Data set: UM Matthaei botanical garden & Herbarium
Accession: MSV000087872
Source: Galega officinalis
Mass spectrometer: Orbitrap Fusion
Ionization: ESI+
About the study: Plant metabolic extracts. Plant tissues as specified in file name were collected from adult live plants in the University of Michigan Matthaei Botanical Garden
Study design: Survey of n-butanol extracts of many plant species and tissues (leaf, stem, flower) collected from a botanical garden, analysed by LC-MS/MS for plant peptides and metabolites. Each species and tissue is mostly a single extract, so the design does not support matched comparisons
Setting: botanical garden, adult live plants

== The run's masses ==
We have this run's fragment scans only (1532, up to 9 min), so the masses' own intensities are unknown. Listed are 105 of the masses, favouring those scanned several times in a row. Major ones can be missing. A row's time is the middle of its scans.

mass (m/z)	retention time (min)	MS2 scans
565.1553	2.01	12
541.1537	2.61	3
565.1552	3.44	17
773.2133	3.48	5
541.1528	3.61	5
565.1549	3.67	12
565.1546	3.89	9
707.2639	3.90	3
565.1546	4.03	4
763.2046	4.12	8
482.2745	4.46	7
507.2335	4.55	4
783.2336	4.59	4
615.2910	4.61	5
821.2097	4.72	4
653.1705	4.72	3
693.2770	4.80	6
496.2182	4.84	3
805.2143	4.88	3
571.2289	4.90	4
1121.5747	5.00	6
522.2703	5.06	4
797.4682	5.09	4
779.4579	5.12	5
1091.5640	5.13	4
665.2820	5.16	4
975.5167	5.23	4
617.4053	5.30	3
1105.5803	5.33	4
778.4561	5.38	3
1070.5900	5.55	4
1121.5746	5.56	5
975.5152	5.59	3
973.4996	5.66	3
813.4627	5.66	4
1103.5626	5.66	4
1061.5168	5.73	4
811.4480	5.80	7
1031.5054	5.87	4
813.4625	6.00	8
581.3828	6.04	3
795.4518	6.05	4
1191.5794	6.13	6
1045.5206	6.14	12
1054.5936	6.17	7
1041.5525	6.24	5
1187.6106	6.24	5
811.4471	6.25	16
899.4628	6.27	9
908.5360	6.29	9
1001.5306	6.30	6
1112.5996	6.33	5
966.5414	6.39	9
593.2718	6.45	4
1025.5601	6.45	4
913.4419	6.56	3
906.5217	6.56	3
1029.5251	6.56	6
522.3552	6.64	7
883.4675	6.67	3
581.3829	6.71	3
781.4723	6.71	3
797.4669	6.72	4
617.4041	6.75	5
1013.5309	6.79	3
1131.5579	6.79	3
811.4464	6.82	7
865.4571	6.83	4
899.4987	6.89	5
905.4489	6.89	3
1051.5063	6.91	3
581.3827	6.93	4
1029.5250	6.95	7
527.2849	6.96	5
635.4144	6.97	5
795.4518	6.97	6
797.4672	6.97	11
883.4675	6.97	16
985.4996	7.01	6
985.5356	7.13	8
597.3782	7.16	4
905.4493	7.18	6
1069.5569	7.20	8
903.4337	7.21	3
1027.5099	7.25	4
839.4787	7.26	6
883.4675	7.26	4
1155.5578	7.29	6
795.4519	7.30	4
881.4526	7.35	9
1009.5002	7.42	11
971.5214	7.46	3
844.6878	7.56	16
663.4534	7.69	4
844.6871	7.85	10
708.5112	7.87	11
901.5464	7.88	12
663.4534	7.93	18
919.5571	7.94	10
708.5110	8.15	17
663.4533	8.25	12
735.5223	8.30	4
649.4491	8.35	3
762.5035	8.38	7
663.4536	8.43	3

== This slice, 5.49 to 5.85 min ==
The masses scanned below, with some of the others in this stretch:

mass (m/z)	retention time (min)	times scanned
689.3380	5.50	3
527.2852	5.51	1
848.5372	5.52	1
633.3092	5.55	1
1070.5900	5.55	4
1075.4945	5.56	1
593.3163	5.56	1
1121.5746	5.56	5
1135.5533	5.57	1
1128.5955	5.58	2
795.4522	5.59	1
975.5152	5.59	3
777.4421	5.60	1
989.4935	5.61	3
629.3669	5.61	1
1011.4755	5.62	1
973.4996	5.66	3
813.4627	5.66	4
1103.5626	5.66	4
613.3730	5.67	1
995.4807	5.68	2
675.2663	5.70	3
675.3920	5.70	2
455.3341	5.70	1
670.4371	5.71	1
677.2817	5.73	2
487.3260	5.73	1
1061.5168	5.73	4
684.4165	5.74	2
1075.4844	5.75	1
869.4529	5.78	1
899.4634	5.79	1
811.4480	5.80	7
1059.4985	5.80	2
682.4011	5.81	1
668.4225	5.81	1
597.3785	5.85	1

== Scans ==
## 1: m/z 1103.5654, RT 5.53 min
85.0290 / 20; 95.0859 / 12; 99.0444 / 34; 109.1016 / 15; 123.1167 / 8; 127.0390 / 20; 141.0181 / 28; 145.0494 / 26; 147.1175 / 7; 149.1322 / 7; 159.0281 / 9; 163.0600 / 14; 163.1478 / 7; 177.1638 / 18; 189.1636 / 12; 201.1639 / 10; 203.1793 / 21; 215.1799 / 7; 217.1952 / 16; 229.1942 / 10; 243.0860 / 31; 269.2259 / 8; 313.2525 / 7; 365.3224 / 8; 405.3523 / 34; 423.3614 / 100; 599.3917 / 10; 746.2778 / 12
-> Composition C54H87O23+; not identified further.
Fragment ions:
- 85.0290 = C4H5O2+
- 95.0859 = C7H11+
- 99.0444 = C5H7O2+
- 109.1016 = C8H13+
- 123.1167 = C9H15+
- 127.0390 = C6H7O3+
- 141.0181 = C6H5O4+
- 145.0494 = C6H9O4+
- 147.1175 = C11H15+
- 159.0281 = C6H7O5+
- 163.0600 = C6H11O5+
- 163.1478 = C12H19+
- 177.1638 = C13H21+
- 189.1636 = C14H21+
- 201.1639 = C15H21+
- 203.1793 = C15H23+
- 215.1799 = C16H23+
- 217.1952 = C16H25+
- 243.0860 = C11H15O6+
- 269.2259 = C20H29+
- 313.2525 = C22H33O+
- 405.3523 = C30H45+
- 423.3614 = C30H47O+

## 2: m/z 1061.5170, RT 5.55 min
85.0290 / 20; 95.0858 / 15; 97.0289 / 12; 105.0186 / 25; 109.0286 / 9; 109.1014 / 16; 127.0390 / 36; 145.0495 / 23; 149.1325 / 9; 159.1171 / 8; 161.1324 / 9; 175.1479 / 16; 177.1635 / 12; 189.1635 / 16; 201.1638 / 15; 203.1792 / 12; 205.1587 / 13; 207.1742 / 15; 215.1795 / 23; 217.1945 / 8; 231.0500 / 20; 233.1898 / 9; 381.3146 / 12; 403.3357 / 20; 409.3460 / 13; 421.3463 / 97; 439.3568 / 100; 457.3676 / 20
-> Composition C51H81O23+; not identified further.
Fragment ions:
- 85.0290 = C4H5O2+
- 95.0858 = C7H11+
- 97.0289 = C5H5O2+
- 105.0186 = C3H5O4+
- 109.0286 = C6H5O2+
- 109.1014 = C8H13+
- 127.0390 = C6H7O3+
- 145.0495 = C6H9O4+
- 159.1171 = C12H15+
- 161.1324 = C12H17+
- 175.1479 = C13H19+
- 177.1635 = C13H21+
- 189.1635 = C14H21+
- 201.1638 = C15H21+
- 203.1792 = C15H23+
- 205.1587 = C14H21O+
- 207.1742 = C14H23O+
- 215.1795 = C16H23+
- 217.1945 = C16H25+
- 231.0500 = C9H11O7+
- 233.1898 = C16H25O+
- 381.3146 = C27H41O+
- 403.3357 = C30H43+
- 409.3460 = C29H45O+
- 421.3463 = C30H45O+
- 439.3568 = C30H47O2+
- 457.3676 = C30H49O3+

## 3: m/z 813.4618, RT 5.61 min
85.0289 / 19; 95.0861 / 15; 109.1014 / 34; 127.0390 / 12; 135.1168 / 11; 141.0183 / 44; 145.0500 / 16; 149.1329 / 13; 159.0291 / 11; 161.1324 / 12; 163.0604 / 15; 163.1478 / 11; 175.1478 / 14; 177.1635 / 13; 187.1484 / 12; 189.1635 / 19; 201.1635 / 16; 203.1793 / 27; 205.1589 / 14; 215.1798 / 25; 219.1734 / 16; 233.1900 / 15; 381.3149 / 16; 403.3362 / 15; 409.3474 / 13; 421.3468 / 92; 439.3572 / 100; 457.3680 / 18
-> [M+H]+ of C42H68O15; a weak lead is Kudzusaponin SA1, CC1(C)CC2C3=CCC4C5(C)CCC(OC6OC(C(=O)O)C(O)C(O)C6OC6OC(CO)C(O)C(O)C6O)C(C)(CO)C5CCC4(C)C3(C)CCC2(C)C(O)C1O or something close to it.
Possible structures for C42H68O15 [M+H]+ (probability):
- Kudzusaponin SA1, CC1(C)CC2C3=CCC4C5(C)CCC(OC6OC(C(=O)O)C(O)C(O)C6OC6OC(CO)C(O)C(O)C6O)C(C)(CO)C5CCC4(C)C3(C)CCC2(C)C(O)C1O, p=16%
- other, p=84%
Fragment ions:
- 85.0289 = C4H5O2+
- 95.0861 = C7H11+
- 109.1014 = C8H13+
- 127.0390 = C6H7O3+
- 135.1168 = C10H15+
- 141.0183 = C6H5O4+
- 145.0500 = C6H9O4+
- 159.0291 = C6H7O5+
- 161.1324 = C12H17+
- 163.0604 = C6H11O5+
- 163.1478 = C12H19+
- 175.1478 = C13H19+
- 177.1635 = C13H21+
- 187.1484 = C14H19+
- 189.1635 = C14H21+
- 201.1635 = C15H21+
- 203.1793 = C15H23+
- 205.1589 = C14H21O+
- 215.1798 = C16H23+
- 233.1900 = C16H25O+
- 381.3149 = C27H41O+
- 403.3362 = C30H43+
- 409.3474 = C29H45O+
- 421.3468 = C30H45O+
- 439.3572 = C30H47O2+
- 457.3680 = C30H49O3+

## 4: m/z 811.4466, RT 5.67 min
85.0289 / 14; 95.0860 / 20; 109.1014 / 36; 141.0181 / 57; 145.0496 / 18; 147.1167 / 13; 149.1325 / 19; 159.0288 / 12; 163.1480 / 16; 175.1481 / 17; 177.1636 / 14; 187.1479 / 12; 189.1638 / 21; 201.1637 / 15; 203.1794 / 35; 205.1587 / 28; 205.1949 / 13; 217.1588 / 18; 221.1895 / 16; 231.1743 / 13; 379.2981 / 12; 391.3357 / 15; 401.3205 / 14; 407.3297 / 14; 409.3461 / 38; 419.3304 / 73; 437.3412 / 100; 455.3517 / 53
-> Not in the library, but it fragments like Hexopyranose, 1-O-[(3beta,5xi,9xi)-3-(hexopyranuronosyloxy)-23,24-dihydroxy-28-oxoolean-12-en-28-yl]- (CC1(C)CCC2(C(=O)OC3OC(CO)C(O)C(O)C3O)CCC3(C)C(=CCC4C5(C)CCC(OC6OC(C(=O)O)C(O)C(O)C6O)C(CO)(CO)C5CCC43C)C2C1) offset by -15.9949 = -O. 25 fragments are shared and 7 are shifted. Formula C42H66O15, [M+H]+. The scaffold is a hypothesis.
Fragment ions:
- 95.0860 = C7H11+
- 109.1014 = C8H13+
- 141.0181 = C6H5O4+
- 147.1167 = C11H15+
- 163.1480 = C12H19+
- 175.1481 = C13H19+
- 177.1636 = C13H21+
- 187.1479 = C14H19+
- 189.1638 = C14H21+
- 201.1637 = C15H21+
- 203.1794 = C15H23+
- 205.1587 = C14H21O+
- 217.1588 = C15H21O+
- 231.1743 = C16H23O+
- 391.3357 = C29H43+
- 409.3461 = C29H45O+
- 419.3304 = C30H43O+
- 437.3412 = C30H45O2+
- 455.3517 = C30H47O3+

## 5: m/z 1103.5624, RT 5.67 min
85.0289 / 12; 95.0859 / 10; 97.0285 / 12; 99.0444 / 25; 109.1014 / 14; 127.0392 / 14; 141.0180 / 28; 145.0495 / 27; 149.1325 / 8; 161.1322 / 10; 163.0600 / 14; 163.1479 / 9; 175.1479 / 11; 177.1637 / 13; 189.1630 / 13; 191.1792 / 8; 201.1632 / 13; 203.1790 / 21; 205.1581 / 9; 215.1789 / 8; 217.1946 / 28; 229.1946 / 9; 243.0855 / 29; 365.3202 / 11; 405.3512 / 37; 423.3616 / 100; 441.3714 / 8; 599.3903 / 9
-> Composition C54H87O23+; not identified further.
Fragment ions:
- 85.0289 = C4H5O2+
- 95.0859 = C7H11+
- 97.0285 = C5H5O2+
- 99.0444 = C5H7O2+
- 109.1014 = C8H13+
- 127.0392 = C6H7O3+
- 141.0180 = C6H5O4+
- 145.0495 = C6H9O4+
- 161.1322 = C12H17+
- 163.0600 = C6H11O5+
- 163.1479 = C12H19+
- 175.1479 = C13H19+
- 177.1637 = C13H21+
- 191.1792 = C14H23+
- 201.1632 = C15H21+
- 203.1790 = C15H23+
- 205.1581 = C14H21O+
- 215.1789 = C16H23+
- 217.1946 = C16H25+
- 229.1946 = C17H25+
- 365.3202 = C27H41+
- 405.3512 = C30H45+
- 423.3616 = C30H47O+

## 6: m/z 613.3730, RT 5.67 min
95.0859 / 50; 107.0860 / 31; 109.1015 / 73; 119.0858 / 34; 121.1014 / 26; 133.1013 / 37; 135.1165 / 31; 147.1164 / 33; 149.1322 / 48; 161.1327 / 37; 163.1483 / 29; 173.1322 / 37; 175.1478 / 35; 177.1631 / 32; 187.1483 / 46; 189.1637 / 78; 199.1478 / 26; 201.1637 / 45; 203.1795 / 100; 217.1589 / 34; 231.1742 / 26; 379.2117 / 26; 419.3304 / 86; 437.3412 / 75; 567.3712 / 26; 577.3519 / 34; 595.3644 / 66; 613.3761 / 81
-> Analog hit: a known compound | CC(=O)OCC1(C)C(OC(C)=O)CCC2(C)CC3CCC4=C(CC(=O)C5C4(C)CCC(OC(C)=O)C5(C)C)CC3(C)CC21 | [M+H]+ | delta +13.9793 | +O -H2. 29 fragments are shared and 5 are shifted. Formula C36H52O8, [M+H]+. Probably CH2 oxidized to a carbonyl; the site is not known. Treat the relationship as a lead only.
Fragment ions:
- 95.0859 = C7H11+
- 107.0860 = C8H11+
- 109.1015 = C8H13+
- 119.0858 = C9H11+
- 121.1014 = C9H13+
- 133.1013 = C10H13+
- 135.1165 = C10H15+
- 147.1164 = C11H15+
- 161.1327 = C12H17+
- 163.1483 = C12H19+
- 173.1322 = C13H17+
- 175.1478 = C13H19+
- 177.1631 = C13H21+
- 187.1483 = C14H19+
- 189.1637 = C14H21+
- 199.1478 = C15H19+
- 201.1637 = C15H21+
- 203.1795 = C15H23+
- 217.1589 = C15H21O+
- 231.1742 = C16H23O+
- 419.3304 = C30H43O+
- 437.3412 = C30H45O2+
- 595.3644 = C36H51O7+
- 613.3761 = C36H53O8+ precursor

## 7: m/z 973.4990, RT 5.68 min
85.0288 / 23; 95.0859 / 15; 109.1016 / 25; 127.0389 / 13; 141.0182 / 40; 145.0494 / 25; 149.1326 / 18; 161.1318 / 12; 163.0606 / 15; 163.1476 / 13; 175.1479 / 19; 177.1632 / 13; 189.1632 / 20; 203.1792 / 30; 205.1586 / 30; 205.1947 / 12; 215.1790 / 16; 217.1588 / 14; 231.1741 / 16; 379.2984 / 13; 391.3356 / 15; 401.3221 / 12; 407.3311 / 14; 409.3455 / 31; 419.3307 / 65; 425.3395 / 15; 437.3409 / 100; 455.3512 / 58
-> [M+H]+ of C48H76O20; a weak lead is CC1(COC2OC(CO)C(O)C(O)C2O)CC(=O)C2(C)CCC3(C)C(=CCC4C5(C)CCC(OC6OC(C(=O)O)C(O)C(O)C6OC6OC(CO)C(O)C(O)C6O)C(C)(CO)C5CCC43C)C2C1 or something close to it.
Fragment ions:
- 85.0288 = C4H5O2+
- 95.0859 = C7H11+
- 109.1016 = C8H13+
- 127.0389 = C6H7O3+
- 141.0182 = C6H5O4+
- 145.0494 = C6H9O4+
- 161.1318 = C12H17+
- 163.0606 = C6H11O5+
- 163.1476 = C12H19+
- 175.1479 = C13H19+
- 177.1632 = C13H21+
- 189.1632 = C14H21+
- 203.1792 = C15H23+
- 205.1586 = C14H21O+
- 205.1947 = C15H25+
- 215.1790 = C16H23+
- 217.1588 = C15H21O+
- 231.1741 = C16H23O+
- 391.3356 = C29H43+
- 401.3221 = C30H41+
- 407.3311 = C29H43O+
- 409.3455 = C29H45O+
- 419.3307 = C30H43O+
- 437.3409 = C30H45O2+
- 455.3512 = C30H47O3+

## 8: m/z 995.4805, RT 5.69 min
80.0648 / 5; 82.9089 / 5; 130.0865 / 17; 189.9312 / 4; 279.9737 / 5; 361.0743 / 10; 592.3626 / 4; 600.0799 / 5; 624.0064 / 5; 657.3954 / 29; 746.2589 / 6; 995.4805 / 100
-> Elutes with scan 7, and together they fit one molecule, C48H76O20, as [M+H]+ there and [M+Na]+ here. So this ion is probably C48H76NaO20+.

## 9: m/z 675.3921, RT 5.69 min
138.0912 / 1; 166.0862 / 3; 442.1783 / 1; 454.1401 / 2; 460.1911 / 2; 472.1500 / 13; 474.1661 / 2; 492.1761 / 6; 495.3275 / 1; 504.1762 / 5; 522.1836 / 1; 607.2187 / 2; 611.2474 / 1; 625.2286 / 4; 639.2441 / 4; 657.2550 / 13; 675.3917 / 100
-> Composition C32H60NaO13+; not identified further. This ion alone may not settle the call.

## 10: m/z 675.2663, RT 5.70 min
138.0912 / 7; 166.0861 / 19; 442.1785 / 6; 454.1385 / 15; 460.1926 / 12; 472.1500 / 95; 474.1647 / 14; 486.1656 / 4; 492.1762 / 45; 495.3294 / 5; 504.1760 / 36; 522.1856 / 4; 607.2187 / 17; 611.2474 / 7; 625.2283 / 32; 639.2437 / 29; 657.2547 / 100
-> Ion C35H39N4O10+, likely [M+H]+ of C35H38N4O10; structure open. Likely class: Tetrapyrroles and derivatives.
Fragment ions:
- 138.0912 = C8H12NO+
- 166.0861 = C9H12NO2+
- 454.1385 = C23H22N2O8+•
- 472.1500 = C26H22N3O6+
- 486.1656 = C27H24N3O6+
- 492.1762 = C26H26N3O7+
- 504.1760 = C27H26N3O7+
- 607.2187 = C34H31N4O7+
- 625.2283 = C34H33N4O8+
- 639.2437 = C35H35N4O8+
- 657.2547 = C35H37N4O9+

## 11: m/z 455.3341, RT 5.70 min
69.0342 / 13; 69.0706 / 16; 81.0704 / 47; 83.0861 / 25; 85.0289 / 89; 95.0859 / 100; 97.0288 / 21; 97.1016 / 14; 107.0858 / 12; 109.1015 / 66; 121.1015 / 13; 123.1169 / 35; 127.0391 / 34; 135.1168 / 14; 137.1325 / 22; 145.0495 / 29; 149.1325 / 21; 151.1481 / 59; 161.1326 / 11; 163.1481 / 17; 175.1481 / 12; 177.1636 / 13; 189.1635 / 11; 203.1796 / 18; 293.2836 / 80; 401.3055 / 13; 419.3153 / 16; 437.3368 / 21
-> Ion formula probably C26H47O6+.
Fragment ions:
- 69.0342 = C4H5O+
- 69.0706 = C5H9+
- 81.0704 = C6H9+
- 83.0861 = C6H11+
- 85.0289 = C4H5O2+
- 95.0859 = C7H11+
- 97.0288 = C5H5O2+
- 97.1016 = C7H13+
- 107.0858 = C8H11+
- 109.1015 = C8H13+
- 121.1015 = C9H13+
- 123.1169 = C9H15+
- 127.0391 = C6H7O3+
- 135.1168 = C10H15+
- 137.1325 = C10H17+
- 145.0495 = C6H9O4+
- 151.1481 = C11H19+
- 161.1326 = C12H17+
- 163.1481 = C12H19+
- 175.1481 = C13H19+
- 177.1636 = C13H21+
- 189.1635 = C14H21+
- 203.1796 = C15H23+
- 293.2836 = C20H37O+
- 401.3055 = C26H41O3+
- 419.3153 = C26H43O4+

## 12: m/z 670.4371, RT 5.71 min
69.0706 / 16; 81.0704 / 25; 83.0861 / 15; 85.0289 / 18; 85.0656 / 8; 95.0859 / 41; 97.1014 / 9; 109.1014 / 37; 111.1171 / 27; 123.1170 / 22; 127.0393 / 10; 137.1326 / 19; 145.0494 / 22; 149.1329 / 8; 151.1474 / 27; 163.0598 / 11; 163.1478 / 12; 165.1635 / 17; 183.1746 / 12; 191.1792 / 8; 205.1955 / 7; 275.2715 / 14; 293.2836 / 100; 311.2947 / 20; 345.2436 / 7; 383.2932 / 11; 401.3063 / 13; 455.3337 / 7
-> Ion C32H64NO13+, likely [M+NH4]+ of C32H60O13; structure open.
Fragment ions:
- 69.0706 = C5H9+
- 81.0704 = C6H9+
- 83.0861 = C6H11+
- 85.0289 = C4H5O2+
- 85.0656 = C5H9O+
- 95.0859 = C7H11+
- 97.1014 = C7H13+
- 109.1014 = C8H13+
- 111.1171 = C8H15+
- 123.1170 = C9H15+
- 127.0393 = C6H7O3+
- 137.1326 = C10H17+
- 145.0494 = C6H9O4+
- 151.1474 = C11H19+
- 163.0598 = C6H11O5+
- 163.1478 = C12H19+
- 165.1635 = C12H21+
- 183.1746 = C12H23O+
- 191.1792 = C14H23+
- 205.1955 = C15H25+
- 293.2836 = C20H37O+
- 311.2947 = C20H39O2+
- 345.2436 = C22H33O3+

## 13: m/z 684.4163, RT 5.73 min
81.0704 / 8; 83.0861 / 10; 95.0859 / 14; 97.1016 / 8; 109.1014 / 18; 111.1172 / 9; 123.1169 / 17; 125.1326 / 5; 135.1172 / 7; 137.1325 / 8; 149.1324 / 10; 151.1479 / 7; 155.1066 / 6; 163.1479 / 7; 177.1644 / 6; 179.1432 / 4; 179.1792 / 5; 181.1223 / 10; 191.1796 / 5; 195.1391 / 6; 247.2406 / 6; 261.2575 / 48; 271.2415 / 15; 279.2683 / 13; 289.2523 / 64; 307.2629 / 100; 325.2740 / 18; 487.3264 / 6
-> Ion C32H62NO14+, likely [M+NH4]+ of C32H58O14; structure open.
Fragment ions:
- 81.0704 = C6H9+
- 83.0861 = C6H11+
- 95.0859 = C7H11+
- 97.1016 = C7H13+
- 109.1014 = C8H13+
- 111.1172 = C8H15+
- 123.1169 = C9H15+
- 125.1326 = C9H17+
- 135.1172 = C10H15+
- 137.1325 = C10H17+
- 151.1479 = C11H19+
- 155.1066 = C9H15O2+
- 163.1479 = C12H19+
- 177.1644 = C13H21+
- 179.1432 = C12H19O+
- 179.1792 = C13H23+
- 181.1223 = C11H17O2+
- 191.1796 = C14H23+
- 195.1391 = C12H19O2+
- 261.2575 = C19H33+
- 271.2415 = C20H31+
- 279.2683 = C19H35O+
- 289.2523 = C20H33O+
- 307.2629 = C20H35O2+
- 325.2740 = C20H37O3+
- 487.3264 = C26H47O8+

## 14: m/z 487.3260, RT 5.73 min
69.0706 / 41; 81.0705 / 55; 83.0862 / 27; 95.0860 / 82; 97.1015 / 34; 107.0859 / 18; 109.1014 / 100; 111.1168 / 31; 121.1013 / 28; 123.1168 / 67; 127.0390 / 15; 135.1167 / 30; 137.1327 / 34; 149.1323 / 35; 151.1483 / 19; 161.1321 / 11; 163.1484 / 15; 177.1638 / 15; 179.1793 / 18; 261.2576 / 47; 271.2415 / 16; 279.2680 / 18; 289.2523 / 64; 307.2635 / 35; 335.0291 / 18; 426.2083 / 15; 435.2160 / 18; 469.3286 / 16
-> Ion formula probably C26H47O8+.
Fragment ions:
- 69.0706 = C5H9+
- 81.0705 = C6H9+
- 83.0862 = C6H11+
- 95.0860 = C7H11+
- 97.1015 = C7H13+
- 107.0859 = C8H11+
- 109.1014 = C8H13+
- 111.1168 = C8H15+
- 121.1013 = C9H13+
- 123.1168 = C9H15+
- 127.0390 = C6H7O3+
- 135.1167 = C10H15+
- 137.1327 = C10H17+
- 151.1483 = C11H19+
- 161.1321 = C12H17+
- 163.1484 = C12H19+
- 177.1638 = C13H21+
- 179.1793 = C13H23+
- 261.2576 = C19H33+
- 279.2680 = C19H35O+
- 289.2523 = C20H33O+
- 307.2635 = C20H35O2+

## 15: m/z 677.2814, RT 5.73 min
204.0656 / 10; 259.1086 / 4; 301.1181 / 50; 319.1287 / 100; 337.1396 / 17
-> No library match. Candidate ion formulas, none certain: C35H41N4O10+, score 0.24.

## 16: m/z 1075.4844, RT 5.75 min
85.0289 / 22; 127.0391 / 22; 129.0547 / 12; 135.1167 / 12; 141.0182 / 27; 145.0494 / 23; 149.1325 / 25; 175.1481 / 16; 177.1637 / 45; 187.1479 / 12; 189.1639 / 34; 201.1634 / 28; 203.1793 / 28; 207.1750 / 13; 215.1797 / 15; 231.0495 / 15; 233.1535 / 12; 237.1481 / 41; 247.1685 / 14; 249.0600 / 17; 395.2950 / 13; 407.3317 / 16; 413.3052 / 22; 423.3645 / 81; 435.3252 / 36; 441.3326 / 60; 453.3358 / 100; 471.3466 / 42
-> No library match. No formula scored well. Small ions: 135.1167 C10H15+, 129.0547 C6H9O3+, 127.0391 C6H7O3+, 85.0289 C4H5O2+.

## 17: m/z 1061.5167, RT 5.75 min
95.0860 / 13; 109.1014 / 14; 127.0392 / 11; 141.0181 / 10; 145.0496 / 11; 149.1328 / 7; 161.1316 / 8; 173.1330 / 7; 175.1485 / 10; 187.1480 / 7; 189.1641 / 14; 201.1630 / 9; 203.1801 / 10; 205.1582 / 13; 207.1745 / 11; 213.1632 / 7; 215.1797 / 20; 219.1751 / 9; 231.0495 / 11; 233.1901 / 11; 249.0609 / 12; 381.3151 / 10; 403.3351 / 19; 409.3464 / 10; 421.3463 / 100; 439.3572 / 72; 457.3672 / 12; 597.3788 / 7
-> Ion C51H81O23+, likely [M+H]+ of C51H80O23; structure open.
Fragment ions:
- 95.0860 = C7H11+
- 109.1014 = C8H13+
- 127.0392 = C6H7O3+
- 141.0181 = C6H5O4+
- 145.0496 = C6H9O4+
- 173.1330 = C13H17+
- 175.1485 = C13H19+
- 187.1480 = C14H19+
- 189.1641 = C14H21+
- 203.1801 = C15H23+
- 205.1582 = C14H21O+
- 207.1745 = C14H23O+
- 213.1632 = C16H21+
- 215.1797 = C16H23+
- 219.1751 = C15H23O+
- 231.0495 = C9H11O7+
- 233.1901 = C16H25O+
- 249.0609 = C9H13O8+
- 381.3151 = C27H41O+
- 403.3351 = C30H43+
- 409.3464 = C29H45O+
- 421.3463 = C30H45O+
- 439.3572 = C30H47O2+
- 457.3672 = C30H49O3+
- 597.3788 = C36H53O7+

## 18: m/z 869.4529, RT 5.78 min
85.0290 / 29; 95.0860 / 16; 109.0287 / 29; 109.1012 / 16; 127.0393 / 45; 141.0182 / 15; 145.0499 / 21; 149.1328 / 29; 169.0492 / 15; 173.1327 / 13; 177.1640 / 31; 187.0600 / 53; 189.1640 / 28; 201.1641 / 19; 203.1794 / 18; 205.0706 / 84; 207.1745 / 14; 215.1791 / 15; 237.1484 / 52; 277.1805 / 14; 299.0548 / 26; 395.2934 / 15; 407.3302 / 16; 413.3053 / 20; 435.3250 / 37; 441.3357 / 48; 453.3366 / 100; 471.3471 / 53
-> Ion C44H69O17+, likely [M+H]+ of C44H68O17; structure open.
Fragment ions:
- 85.0290 = C4H5O2+
- 95.0860 = C7H11+
- 109.0287 = C6H5O2+
- 109.1012 = C8H13+
- 127.0393 = C6H7O3+
- 141.0182 = C6H5O4+
- 145.0499 = C6H9O4+
- 169.0492 = C8H9O4+
- 173.1327 = C13H17+
- 177.1640 = C13H21+
- 187.0600 = C8H11O5+
- 189.1640 = C14H21+
- 201.1641 = C15H21+
- 203.1794 = C15H23+
- 205.0706 = C8H13O6+
- 207.1745 = C14H23O+
- 215.1791 = C16H23+
- 237.1484 = C14H21O3+
- 277.1805 = C17H25O3+
- 299.0548 = C16H11O6+
- 395.2934 = C27H39O2+
- 407.3302 = C29H43O+
- 413.3053 = C27H41O3+
- 435.3250 = C30H43O2+
- 441.3357 = C29H45O3+
- 453.3366 = C30H45O3+
- 471.3471 = C30H47O4+

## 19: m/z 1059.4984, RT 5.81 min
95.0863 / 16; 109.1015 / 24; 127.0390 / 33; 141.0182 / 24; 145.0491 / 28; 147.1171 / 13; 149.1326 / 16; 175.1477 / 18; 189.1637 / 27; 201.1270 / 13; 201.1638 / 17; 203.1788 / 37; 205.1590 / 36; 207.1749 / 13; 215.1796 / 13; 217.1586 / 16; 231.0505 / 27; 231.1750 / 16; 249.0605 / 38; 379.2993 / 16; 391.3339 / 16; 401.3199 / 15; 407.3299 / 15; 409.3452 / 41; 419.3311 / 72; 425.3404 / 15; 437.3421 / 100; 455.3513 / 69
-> Composition C51H79O23+; not identified further.
Fragment ions:
- 95.0863 = C7H11+
- 109.1015 = C8H13+
- 127.0390 = C6H7O3+
- 141.0182 = C6H5O4+
- 145.0491 = C6H9O4+
- 147.1171 = C11H15+
- 175.1477 = C13H19+
- 189.1637 = C14H21+
- 201.1270 = C14H17O+
- 201.1638 = C15H21+
- 203.1788 = C15H23+
- 205.1590 = C14H21O+
- 207.1749 = C14H23O+
- 215.1796 = C16H23+
- 217.1586 = C15H21O+
- 231.0505 = C9H11O7+
- 231.1750 = C16H23O+
- 249.0605 = C9H13O8+
- 379.2993 = C27H39O+
- 401.3199 = C30H41+
- 407.3299 = C29H43O+
- 419.3311 = C30H43O+
- 425.3404 = C29H45O2+
- 437.3421 = C30H45O2+
- 455.3513 = C30H47O3+

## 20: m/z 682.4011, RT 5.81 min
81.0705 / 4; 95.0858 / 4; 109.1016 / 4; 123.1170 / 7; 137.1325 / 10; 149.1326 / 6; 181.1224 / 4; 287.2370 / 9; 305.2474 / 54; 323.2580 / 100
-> Ion C32H60NO14+, likely [M+NH4]+ of C32H56O14; structure open.
Fragment ions:
- 81.0705 = C6H9+
- 95.0858 = C7H11+
- 109.1016 = C8H13+
- 123.1170 = C9H15+
- 137.1325 = C10H17+
- 181.1224 = C11H17O2+
- 287.2370 = C20H31O+
- 305.2474 = C20H33O2+
- 323.2580 = C20H35O3+

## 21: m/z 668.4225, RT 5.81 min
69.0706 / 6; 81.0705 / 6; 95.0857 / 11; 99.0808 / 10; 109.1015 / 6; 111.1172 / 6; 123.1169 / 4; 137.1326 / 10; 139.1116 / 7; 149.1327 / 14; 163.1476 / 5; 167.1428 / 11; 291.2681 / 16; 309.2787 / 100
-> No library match. Candidate ion formulas, none certain: C32H62NO13+, score 0.28. Small ions: 139.1116 C9H15O+, 137.1326 C10H17+, 111.1172 C8H15+, 109.1015 C8H13+, 99.0808 C6H11O+, 95.0857 C7H11+, 81.0705 C6H9+, 69.0706 C5H9+.

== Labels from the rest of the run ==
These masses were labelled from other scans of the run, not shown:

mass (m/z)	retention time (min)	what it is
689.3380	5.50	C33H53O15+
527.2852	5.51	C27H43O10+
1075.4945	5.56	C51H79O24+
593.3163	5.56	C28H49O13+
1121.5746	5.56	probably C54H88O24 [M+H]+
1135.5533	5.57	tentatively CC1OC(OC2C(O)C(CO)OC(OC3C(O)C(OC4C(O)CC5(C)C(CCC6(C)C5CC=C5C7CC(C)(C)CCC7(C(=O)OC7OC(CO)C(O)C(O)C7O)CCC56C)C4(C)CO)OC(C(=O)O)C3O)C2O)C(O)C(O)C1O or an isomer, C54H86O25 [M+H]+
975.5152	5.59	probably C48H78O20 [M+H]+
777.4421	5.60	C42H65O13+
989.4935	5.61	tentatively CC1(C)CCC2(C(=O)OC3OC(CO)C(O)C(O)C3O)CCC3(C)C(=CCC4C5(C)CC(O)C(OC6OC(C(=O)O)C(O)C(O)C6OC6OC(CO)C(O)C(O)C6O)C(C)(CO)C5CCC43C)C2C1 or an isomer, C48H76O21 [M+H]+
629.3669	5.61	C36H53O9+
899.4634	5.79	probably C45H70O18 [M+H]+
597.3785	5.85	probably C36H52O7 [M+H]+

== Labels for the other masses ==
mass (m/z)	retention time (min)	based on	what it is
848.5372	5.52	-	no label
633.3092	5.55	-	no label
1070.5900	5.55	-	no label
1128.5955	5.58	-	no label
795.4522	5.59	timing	probably [M+H-H2O]+ of the molecule that gives 813.4627 (tentatively Kudzusaponin SA1 or an isomer)
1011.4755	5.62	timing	probably [M+Na]+ of the molecule that gives 989.4935 (C48H76O21)
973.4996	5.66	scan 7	tentatively CC1(COC2OC(CO)C(O)C(O)C2O)CC(=O)C2(C)CCC3(C)C(=CCC4C5(C)CCC(OC6OC(C(=O)O)C(O)C(O)C6OC6OC(CO)C(O)C(O)C6O)C(C)(CO)C5CCC43C)C2C1 or an isomer, C48H76O20 [M+H]+
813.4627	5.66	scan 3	tentatively Kudzusaponin SA1 or an isomer, C42H68O15 [M+H]+
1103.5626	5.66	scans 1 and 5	C54H87O23+
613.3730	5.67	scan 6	probably C36H52O8 [M+H]+
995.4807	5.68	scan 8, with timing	probably [M+Na]+ of the molecule that gives 973.4996 (C48H76O20)
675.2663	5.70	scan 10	probably C35H38N4O10 [M+H]+
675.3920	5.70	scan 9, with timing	probably [M+Na]+ of the molecule that gives 670.4371 (C32H60O13)
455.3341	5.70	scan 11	tentatively C26H47O6+
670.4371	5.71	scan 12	probably C32H60O13 [M+NH4]+
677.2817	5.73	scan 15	no label
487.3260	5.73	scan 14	tentatively C26H47O8+
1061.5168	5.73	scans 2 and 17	probably C51H80O23 [M+H]+
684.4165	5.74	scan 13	probably C32H58O14 [M+NH4]+
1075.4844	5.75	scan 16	no label
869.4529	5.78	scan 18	probably C44H68O17 [M+H]+
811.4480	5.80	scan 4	probably C42H66O15 [M+H]+
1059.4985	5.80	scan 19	C51H79O23+
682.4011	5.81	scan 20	probably C32H56O14 [M+NH4]+
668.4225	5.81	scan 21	no label

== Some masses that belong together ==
- At 5.61 min, 2 masses probably come from one molecule, tentatively CC1(C)CCC2(C(=O)OC3OC(CO)C(O)C(O)C3O)CCC3(C)C(=CCC4C5(C)CC(O)C(OC6OC(C(=O)O)C(O)C(O)C6OC6OC(CO)C(O)C(O)C6O)C(C)(CO)C5CCC43C)C2C1 or an isomer (C48H76O21): 989.4935 [M+H]+ and 1011.4755 [M+Na]+.
- At 5.66 min, 2 masses probably come from one molecule, tentatively CC1(COC2OC(CO)C(O)C(O)C2O)CC(=O)C2(C)CCC3(C)C(=CCC4C5(C)CCC(OC6OC(C(=O)O)C(O)C(O)C6OC6OC(CO)C(O)C(O)C6O)C(C)(CO)C5CCC43C)C2C1 or an isomer (C48H76O20): 973.4996 [M+H]+ and 995.4807 [M+Na]+.
- At 5.66 min, 2 masses probably come from one molecule, tentatively Kudzusaponin SA1 or an isomer (C42H68O15): 813.4627 [M+H]+ and 795.4522 [M+H-H2O]+.
- At 5.71 min, 2 masses probably come from one molecule, C32H60O13: 670.4371 [M+NH4]+ and 675.3920 [M+Na]+.